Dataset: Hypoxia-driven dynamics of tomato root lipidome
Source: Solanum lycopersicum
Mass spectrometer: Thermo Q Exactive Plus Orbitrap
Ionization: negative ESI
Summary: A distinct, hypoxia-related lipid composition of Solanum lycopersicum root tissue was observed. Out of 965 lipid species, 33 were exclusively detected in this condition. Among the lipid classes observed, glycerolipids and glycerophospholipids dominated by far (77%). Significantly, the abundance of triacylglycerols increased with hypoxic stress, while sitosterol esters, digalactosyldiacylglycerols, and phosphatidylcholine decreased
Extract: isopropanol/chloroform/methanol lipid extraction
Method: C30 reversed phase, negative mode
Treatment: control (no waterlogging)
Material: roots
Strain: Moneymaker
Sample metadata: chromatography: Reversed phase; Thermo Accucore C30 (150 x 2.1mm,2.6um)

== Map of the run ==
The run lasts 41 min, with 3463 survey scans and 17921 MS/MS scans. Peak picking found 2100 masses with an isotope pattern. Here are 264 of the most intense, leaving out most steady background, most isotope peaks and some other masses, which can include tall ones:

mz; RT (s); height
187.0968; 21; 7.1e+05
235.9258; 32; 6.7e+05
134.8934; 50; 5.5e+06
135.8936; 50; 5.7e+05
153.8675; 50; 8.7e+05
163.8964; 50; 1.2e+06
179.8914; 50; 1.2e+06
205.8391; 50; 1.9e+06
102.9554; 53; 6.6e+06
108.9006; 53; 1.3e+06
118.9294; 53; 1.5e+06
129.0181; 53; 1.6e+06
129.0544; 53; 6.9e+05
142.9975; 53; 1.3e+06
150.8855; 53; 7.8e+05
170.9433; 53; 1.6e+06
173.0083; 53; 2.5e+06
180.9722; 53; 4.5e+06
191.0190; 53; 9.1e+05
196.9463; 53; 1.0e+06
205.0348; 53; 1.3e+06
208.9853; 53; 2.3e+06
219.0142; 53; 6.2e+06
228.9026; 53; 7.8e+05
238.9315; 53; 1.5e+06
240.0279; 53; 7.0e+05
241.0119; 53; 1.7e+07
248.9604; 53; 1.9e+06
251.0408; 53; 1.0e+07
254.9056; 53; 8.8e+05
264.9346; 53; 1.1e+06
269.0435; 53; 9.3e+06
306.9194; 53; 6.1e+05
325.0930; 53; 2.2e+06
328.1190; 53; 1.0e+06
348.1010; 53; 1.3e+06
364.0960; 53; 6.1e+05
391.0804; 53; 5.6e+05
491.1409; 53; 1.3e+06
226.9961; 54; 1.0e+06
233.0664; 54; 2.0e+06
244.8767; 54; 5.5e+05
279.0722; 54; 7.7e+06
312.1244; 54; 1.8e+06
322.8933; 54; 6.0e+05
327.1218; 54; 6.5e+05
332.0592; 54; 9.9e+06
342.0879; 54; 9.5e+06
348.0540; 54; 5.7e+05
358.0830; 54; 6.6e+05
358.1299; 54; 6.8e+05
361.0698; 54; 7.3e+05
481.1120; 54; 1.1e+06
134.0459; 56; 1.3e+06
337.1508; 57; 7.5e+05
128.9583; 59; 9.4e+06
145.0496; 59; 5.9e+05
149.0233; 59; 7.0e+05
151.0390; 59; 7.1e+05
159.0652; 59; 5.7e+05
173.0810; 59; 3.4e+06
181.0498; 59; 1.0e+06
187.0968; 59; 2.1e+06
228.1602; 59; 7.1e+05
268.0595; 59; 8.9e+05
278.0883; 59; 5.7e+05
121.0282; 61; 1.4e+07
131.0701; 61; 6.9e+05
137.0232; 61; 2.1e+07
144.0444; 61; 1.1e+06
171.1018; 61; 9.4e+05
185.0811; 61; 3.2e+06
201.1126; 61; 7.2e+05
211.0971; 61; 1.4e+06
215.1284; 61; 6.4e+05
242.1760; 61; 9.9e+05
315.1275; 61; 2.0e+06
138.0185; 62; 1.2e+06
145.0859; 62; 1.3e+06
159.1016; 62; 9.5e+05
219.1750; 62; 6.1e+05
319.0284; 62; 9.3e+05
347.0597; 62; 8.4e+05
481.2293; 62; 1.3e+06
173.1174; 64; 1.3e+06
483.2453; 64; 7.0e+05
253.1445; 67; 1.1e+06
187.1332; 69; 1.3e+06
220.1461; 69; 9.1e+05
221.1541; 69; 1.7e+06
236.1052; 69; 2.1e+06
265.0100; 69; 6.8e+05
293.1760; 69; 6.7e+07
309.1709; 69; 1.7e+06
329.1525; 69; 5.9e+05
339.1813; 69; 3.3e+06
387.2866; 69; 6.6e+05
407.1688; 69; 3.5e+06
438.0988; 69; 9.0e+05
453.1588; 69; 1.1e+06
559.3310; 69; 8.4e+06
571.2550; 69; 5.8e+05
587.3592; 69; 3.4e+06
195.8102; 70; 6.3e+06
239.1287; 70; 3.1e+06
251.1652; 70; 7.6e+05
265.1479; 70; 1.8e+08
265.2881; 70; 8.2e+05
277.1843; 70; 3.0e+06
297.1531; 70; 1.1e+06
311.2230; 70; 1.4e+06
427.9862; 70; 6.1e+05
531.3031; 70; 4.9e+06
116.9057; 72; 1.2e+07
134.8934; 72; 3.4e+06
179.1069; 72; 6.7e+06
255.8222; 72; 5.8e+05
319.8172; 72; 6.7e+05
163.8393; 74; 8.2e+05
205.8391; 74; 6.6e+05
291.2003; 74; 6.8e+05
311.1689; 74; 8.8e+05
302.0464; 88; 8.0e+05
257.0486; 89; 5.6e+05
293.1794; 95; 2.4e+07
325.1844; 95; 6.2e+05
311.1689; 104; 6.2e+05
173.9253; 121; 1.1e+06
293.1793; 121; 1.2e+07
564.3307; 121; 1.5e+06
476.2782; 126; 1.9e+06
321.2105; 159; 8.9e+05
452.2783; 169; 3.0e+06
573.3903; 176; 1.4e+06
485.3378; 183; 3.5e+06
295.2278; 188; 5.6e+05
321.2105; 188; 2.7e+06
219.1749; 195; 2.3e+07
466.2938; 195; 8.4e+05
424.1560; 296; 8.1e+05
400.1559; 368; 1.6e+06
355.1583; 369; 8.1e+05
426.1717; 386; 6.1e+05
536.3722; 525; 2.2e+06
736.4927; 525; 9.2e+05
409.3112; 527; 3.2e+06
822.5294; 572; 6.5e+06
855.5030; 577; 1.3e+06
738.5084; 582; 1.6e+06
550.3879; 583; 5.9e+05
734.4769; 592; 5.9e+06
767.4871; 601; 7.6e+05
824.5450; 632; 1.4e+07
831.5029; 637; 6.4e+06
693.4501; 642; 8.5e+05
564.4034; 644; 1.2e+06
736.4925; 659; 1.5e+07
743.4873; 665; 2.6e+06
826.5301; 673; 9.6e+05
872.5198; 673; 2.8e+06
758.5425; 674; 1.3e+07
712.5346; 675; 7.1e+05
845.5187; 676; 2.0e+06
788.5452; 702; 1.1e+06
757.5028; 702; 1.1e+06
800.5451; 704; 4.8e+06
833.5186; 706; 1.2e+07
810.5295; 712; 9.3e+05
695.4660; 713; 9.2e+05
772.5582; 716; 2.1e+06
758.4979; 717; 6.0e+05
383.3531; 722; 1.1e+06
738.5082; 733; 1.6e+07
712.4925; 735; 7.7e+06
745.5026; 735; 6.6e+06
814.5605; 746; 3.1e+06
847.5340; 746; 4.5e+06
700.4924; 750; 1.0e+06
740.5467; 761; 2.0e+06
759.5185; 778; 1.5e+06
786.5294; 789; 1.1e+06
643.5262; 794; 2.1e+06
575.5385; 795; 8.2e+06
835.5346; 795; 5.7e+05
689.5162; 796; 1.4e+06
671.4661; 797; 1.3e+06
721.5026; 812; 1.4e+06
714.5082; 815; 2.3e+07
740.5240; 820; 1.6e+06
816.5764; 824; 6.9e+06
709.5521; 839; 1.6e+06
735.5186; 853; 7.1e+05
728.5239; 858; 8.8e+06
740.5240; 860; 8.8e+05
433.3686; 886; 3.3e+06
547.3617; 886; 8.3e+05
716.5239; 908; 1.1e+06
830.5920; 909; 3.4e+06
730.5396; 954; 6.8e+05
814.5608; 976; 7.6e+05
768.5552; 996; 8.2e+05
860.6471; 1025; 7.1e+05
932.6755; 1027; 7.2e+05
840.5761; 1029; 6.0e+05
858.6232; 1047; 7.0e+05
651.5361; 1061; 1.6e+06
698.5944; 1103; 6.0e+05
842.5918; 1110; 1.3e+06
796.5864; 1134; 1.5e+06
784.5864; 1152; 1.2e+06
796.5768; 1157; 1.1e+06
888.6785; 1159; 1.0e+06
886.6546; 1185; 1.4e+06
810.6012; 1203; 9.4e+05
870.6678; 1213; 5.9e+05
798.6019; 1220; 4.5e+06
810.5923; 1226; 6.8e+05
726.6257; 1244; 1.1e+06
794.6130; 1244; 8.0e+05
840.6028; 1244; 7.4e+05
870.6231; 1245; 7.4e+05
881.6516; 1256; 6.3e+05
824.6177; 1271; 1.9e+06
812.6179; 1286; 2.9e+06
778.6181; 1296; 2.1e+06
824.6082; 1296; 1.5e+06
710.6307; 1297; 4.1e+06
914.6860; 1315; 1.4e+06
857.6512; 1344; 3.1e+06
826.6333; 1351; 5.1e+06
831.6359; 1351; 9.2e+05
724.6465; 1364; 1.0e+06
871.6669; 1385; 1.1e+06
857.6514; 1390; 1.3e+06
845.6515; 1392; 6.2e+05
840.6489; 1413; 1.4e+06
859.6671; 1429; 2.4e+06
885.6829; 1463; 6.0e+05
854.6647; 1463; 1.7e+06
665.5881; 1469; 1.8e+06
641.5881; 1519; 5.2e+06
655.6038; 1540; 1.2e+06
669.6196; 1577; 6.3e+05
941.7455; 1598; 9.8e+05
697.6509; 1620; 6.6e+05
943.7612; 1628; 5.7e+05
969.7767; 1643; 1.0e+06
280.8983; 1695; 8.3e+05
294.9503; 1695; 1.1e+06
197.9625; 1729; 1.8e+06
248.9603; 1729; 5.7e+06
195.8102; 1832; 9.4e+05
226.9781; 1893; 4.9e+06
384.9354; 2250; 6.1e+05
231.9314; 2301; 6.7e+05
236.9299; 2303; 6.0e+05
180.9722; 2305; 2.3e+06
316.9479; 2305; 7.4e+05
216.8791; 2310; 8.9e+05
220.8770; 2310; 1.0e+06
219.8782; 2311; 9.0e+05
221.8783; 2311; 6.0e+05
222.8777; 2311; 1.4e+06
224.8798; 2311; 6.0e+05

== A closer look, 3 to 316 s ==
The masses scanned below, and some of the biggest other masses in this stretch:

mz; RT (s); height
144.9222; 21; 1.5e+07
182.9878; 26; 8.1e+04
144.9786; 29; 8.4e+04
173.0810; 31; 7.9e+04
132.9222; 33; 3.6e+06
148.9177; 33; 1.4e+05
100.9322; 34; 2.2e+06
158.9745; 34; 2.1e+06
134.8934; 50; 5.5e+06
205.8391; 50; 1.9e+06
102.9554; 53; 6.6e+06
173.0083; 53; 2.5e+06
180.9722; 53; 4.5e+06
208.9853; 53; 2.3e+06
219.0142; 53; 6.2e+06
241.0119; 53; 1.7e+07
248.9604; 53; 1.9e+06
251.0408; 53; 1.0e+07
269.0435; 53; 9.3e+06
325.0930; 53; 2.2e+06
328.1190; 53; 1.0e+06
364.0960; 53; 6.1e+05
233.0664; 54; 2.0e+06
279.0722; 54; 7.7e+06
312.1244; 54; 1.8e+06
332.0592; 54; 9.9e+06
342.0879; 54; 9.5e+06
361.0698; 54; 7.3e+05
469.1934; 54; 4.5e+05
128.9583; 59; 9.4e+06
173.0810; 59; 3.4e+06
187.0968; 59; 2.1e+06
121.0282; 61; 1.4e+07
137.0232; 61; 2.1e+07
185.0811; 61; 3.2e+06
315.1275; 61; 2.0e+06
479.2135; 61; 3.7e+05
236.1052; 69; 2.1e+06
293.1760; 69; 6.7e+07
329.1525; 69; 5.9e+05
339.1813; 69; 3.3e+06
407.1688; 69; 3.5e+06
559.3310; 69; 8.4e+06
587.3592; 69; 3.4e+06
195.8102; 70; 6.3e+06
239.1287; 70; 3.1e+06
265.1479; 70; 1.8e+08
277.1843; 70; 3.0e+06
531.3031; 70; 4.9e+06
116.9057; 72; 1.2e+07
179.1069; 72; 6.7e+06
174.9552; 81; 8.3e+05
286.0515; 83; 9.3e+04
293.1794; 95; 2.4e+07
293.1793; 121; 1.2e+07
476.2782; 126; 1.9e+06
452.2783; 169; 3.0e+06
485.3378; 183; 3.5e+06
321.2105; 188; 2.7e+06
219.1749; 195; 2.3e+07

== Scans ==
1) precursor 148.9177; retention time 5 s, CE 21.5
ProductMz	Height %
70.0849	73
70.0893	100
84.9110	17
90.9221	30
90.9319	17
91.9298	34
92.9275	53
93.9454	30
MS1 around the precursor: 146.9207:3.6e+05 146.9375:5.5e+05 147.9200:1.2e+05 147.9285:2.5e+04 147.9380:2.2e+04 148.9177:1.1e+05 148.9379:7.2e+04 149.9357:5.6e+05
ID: Likely inorganic or metal-containing ion.

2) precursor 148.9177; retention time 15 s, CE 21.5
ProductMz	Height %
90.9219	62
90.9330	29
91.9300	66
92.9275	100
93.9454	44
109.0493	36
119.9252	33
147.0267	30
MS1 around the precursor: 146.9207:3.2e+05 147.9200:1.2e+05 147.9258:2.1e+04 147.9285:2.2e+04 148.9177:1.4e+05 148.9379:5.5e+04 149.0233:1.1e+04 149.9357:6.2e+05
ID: Likely inorganic or metal-containing ion.

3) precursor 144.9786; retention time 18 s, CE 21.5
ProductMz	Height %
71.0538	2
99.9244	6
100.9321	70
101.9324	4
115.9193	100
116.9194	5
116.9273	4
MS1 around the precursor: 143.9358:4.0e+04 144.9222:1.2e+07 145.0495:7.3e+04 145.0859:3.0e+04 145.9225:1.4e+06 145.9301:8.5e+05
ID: Likely inorganic or metal-containing ion. The spectrum may be mixed.

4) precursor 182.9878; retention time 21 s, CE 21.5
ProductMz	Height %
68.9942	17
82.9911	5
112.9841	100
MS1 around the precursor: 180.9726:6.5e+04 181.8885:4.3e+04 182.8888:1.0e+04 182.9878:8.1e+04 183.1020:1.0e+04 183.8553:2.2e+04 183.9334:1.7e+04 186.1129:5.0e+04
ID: Likely inorganic or metal-containing ion. A better scan would help confirm this.

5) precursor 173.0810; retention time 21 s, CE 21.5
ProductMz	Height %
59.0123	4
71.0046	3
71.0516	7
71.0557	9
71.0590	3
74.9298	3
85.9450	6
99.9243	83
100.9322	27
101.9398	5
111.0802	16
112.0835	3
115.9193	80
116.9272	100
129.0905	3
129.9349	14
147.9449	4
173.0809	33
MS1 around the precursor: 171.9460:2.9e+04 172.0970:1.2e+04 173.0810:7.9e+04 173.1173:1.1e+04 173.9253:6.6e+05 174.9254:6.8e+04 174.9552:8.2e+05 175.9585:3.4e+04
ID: Likely inorganic or metal-containing ion.

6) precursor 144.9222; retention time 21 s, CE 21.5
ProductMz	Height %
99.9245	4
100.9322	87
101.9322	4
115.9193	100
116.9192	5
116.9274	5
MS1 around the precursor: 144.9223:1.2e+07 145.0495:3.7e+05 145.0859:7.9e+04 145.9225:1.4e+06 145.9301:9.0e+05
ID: Likely inorganic or metal-containing ion.

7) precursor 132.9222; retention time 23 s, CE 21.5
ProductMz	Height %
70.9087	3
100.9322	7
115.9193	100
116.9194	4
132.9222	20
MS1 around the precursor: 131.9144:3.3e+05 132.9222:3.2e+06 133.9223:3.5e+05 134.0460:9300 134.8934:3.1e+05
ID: Likely inorganic or metal-containing ion. A better scan would help confirm this.

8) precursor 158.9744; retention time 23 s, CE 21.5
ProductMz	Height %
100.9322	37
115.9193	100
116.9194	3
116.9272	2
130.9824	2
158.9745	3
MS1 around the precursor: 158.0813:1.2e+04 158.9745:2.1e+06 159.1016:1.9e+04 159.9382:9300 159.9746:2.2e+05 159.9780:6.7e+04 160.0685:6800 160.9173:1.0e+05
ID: Likely inorganic or metal-containing ion.

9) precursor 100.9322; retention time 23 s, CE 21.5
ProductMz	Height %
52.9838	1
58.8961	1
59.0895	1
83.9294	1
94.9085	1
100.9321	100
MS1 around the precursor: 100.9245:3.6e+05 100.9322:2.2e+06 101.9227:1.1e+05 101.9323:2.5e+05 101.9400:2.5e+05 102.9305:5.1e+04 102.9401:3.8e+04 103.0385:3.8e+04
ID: Likely inorganic or metal-containing ion.

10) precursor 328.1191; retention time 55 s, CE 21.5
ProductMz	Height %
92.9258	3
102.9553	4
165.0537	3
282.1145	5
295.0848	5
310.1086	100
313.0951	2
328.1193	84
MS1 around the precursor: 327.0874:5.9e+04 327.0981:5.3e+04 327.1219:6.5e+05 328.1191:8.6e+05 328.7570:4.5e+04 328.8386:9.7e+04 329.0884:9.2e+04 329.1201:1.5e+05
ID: [M-H]- of N-trans-Feruloyloctopamine (C18H19NO5); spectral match. COc1cc(C=CC(=O)NCC(O)c2ccc(O)cc2)ccc1O. Class: Phenylpropanoids and polyketides / Cinnamic acids and derivatives.
Assigned peaks:
- 328.1193 precursor
- 310.1086 C18H16NO4-

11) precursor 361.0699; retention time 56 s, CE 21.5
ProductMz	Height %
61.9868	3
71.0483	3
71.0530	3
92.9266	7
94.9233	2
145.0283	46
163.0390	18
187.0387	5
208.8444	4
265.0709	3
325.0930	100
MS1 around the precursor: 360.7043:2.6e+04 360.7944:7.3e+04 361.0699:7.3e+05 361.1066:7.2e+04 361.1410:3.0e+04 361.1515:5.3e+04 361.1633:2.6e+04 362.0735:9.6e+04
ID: C15H18ClO8-; most likely C15H18O8 as [M+Cl]-. No structure assigned. Likely class: Cinnamic acids and derivatives. Another ion of the same compound would help confirm this.
Assigned peaks:
- 325.0930 C15H17O8-
- 187.0387 C5H12ClO5-
- 163.0390 C9H7O3-

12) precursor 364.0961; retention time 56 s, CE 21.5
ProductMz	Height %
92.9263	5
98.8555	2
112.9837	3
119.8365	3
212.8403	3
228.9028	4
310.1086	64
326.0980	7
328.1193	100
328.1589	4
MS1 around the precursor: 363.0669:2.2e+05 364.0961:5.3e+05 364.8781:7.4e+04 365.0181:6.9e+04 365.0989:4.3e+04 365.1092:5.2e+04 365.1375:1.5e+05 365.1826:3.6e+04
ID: Comes out with scan 10, and together they fit one molecule, C18H19NO5, as [M-H]- there and [M+Cl]- here. That would make the ion C18H19ClNO5-.
Assigned peaks:
- 328.1193 C18H18NO5-
- 310.1086 C18H16NO4-

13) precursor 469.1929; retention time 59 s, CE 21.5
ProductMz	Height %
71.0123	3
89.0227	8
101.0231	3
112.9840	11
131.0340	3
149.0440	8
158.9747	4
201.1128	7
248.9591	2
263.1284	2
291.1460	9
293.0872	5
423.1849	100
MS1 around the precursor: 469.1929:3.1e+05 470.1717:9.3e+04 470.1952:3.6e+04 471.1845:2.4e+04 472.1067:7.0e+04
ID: The ion is C19H33O13-.

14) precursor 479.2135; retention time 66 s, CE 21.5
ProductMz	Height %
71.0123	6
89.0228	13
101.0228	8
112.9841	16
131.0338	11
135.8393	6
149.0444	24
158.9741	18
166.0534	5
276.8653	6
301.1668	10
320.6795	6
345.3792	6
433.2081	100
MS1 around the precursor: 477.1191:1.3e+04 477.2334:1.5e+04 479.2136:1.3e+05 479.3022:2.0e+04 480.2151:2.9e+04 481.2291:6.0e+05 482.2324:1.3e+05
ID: The ion is C21H35O12-.
Assigned peaks:
- 433.2081 C20H33O10-

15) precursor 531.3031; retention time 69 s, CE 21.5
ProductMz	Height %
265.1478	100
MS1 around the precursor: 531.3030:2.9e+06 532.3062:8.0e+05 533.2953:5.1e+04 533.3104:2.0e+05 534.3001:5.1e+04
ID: The ion is C24H51O8S2-. Likely class: Organic sulfuric acids and derivatives. Another ion of the same compound would help confirm this.
Assigned peaks:
- 265.1478 C12H25O4S-

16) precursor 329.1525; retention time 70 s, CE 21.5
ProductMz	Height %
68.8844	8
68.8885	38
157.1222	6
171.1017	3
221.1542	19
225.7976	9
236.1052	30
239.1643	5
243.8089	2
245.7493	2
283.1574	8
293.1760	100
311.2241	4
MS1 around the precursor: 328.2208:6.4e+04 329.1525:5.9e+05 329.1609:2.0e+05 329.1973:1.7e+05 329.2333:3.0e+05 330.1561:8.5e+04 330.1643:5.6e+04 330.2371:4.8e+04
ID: C17H26ClO4-; most likely C17H26O4 as [M+Cl]-. No structure assigned. Another ion of the same compound would help confirm this.
Assigned peaks:
- 293.1760 C17H25O4-
- 239.1643 C14H23O3-
- 221.1542 C14H21O2-

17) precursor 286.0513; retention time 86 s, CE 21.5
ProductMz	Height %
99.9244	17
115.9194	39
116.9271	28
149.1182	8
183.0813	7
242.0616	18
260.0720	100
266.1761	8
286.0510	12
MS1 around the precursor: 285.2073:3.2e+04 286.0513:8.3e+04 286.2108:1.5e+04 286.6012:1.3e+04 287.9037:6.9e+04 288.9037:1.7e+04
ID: Losses from the precursor: CO2 to 242.0616.

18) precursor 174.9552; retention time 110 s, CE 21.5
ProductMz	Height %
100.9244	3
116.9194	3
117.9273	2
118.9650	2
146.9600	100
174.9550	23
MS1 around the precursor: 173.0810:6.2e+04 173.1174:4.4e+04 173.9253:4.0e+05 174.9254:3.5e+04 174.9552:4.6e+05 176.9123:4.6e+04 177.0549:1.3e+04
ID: Likely inorganic or metal-containing ion.

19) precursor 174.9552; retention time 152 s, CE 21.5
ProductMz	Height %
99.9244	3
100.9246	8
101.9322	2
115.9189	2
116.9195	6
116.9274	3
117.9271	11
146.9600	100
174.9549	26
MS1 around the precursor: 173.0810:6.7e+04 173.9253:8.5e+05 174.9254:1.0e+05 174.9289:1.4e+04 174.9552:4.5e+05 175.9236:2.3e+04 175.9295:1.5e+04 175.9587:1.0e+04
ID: Likely inorganic or metal-containing ion.

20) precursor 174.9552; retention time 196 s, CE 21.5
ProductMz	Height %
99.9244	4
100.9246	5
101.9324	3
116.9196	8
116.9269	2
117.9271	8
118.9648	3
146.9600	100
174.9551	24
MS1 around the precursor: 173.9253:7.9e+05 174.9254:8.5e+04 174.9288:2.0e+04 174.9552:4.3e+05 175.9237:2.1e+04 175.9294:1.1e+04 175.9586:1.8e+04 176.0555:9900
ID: Likely inorganic or metal-containing ion.

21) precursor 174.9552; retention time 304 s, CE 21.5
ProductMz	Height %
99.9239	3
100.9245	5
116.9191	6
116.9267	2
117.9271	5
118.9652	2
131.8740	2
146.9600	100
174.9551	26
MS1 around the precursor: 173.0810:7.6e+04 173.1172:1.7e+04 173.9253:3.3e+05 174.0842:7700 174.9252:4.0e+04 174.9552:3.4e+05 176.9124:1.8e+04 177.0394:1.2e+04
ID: Likely inorganic or metal-containing ion.

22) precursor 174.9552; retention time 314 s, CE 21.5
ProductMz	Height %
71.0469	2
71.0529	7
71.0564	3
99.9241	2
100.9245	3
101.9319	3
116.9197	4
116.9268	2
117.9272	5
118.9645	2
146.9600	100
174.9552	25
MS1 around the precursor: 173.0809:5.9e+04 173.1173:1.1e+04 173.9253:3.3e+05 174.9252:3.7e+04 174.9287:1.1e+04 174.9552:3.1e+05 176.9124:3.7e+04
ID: Likely inorganic or metal-containing ion.

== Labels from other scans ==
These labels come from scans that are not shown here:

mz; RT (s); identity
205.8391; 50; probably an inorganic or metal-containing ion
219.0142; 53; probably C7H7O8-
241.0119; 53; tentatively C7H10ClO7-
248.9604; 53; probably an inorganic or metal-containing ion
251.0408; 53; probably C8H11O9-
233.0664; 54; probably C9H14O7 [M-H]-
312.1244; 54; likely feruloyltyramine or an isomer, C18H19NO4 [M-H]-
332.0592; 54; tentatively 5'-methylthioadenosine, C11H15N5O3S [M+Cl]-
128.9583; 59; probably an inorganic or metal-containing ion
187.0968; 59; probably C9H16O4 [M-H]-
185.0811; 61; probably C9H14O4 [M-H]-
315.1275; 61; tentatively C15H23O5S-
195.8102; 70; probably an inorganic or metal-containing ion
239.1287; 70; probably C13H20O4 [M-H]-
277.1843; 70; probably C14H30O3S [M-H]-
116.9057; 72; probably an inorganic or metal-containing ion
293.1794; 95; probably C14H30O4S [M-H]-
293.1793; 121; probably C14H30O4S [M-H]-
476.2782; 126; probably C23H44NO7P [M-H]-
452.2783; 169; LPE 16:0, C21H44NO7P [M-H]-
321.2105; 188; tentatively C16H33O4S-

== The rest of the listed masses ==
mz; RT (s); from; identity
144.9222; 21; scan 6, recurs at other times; probably an inorganic or metal-containing ion (perhaps background, or a peak's tail)
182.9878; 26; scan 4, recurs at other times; probably an inorganic or metal-containing ion (perhaps background, or a peak's tail)
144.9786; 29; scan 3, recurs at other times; probably an inorganic or metal-containing ion (perhaps background, or a peak's tail)
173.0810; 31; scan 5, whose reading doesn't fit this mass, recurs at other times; not assigned (perhaps background, or a peak's tail)
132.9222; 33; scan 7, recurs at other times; probably an inorganic or metal-containing ion (perhaps background, or a peak's tail)
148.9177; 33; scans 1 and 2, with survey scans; probably an isotope peak of 146.9222
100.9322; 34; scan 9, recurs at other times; probably an inorganic or metal-containing ion (perhaps background, or a peak's tail)
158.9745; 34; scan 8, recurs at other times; probably an inorganic or metal-containing ion (perhaps background, or a peak's tail)
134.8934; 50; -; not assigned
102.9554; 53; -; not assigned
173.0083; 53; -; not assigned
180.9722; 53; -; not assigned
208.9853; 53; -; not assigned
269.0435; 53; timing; probably [M+Cl]- of the molecule that gives 233.0664 (C9H14O7)
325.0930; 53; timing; probably [M-H]- of the molecule that gives 361.0698 (C15H18O8)
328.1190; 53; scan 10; putatively N-trans-Feruloyloctopamine, C18H19NO5 [M-H]-
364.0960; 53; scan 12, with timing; probably [M+Cl]- of the molecule that gives 328.1190 (putatively N-trans-Feruloyloctopamine)
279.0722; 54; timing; probably [M+HCOO]- of the molecule that gives 233.0664 (C9H14O7)
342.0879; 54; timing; probably [M+HCOO]- of the molecule that gives 332.0592 (tentatively 5'-methylthioadenosine)
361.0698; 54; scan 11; probably C15H18O8 [M+Cl]-
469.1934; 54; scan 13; probably C19H33O13-
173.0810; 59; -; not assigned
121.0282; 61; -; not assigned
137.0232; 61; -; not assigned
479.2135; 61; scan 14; C21H35O12-
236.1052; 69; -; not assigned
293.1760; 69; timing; probably [M-H]- of the molecule that gives 329.1525 (C17H26O4)
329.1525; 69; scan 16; probably C17H26O4 [M+Cl]-
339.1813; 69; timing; probably [M+HCOO]- of the molecule that gives 329.1525 (C17H26O4)
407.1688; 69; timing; probably [M+CF3COO]- of the molecule that gives 329.1525 (C17H26O4)
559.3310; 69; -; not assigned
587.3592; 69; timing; probably [2M-H]- of the molecule that gives 329.1525 (C17H26O4)
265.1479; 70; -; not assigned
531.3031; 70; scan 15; probably C24H51O8S2-
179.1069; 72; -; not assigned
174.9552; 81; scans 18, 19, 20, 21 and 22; probably an inorganic or metal-containing ion
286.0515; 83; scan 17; not assigned
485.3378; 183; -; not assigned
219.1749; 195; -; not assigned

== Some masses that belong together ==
- At 53 s, 2 masses probably come from one molecule, putatively N-trans-Feruloyloctopamine (C18H19NO5): 328.1190 [M-H]- and 364.0960 [M+Cl]-.
- At 54 s, 2 masses probably come from one molecule, tentatively 5'-methylthioadenosine (C11H15N5O3S): 332.0592 [M+Cl]- and 342.0879 [M+HCOO]-.
- At 54 s, 2 masses probably come from one molecule, C15H18O8: 361.0698 [M+Cl]- and 325.0930 [M-H]-.
- At 54 s, 3 masses probably come from one molecule, C9H14O7: 233.0664 [M-H]-, 279.0722 [M+HCOO]- and 269.0435 [M+Cl]-.
- At 69 s, 5 masses probably come from one molecule, C17H26O4: 329.1525 [M+Cl]-, 293.1760 [M-H]-, 339.1813 [M+HCOO]-, 407.1688 [M+CF3COO]- and 587.3592 [2M-H]-.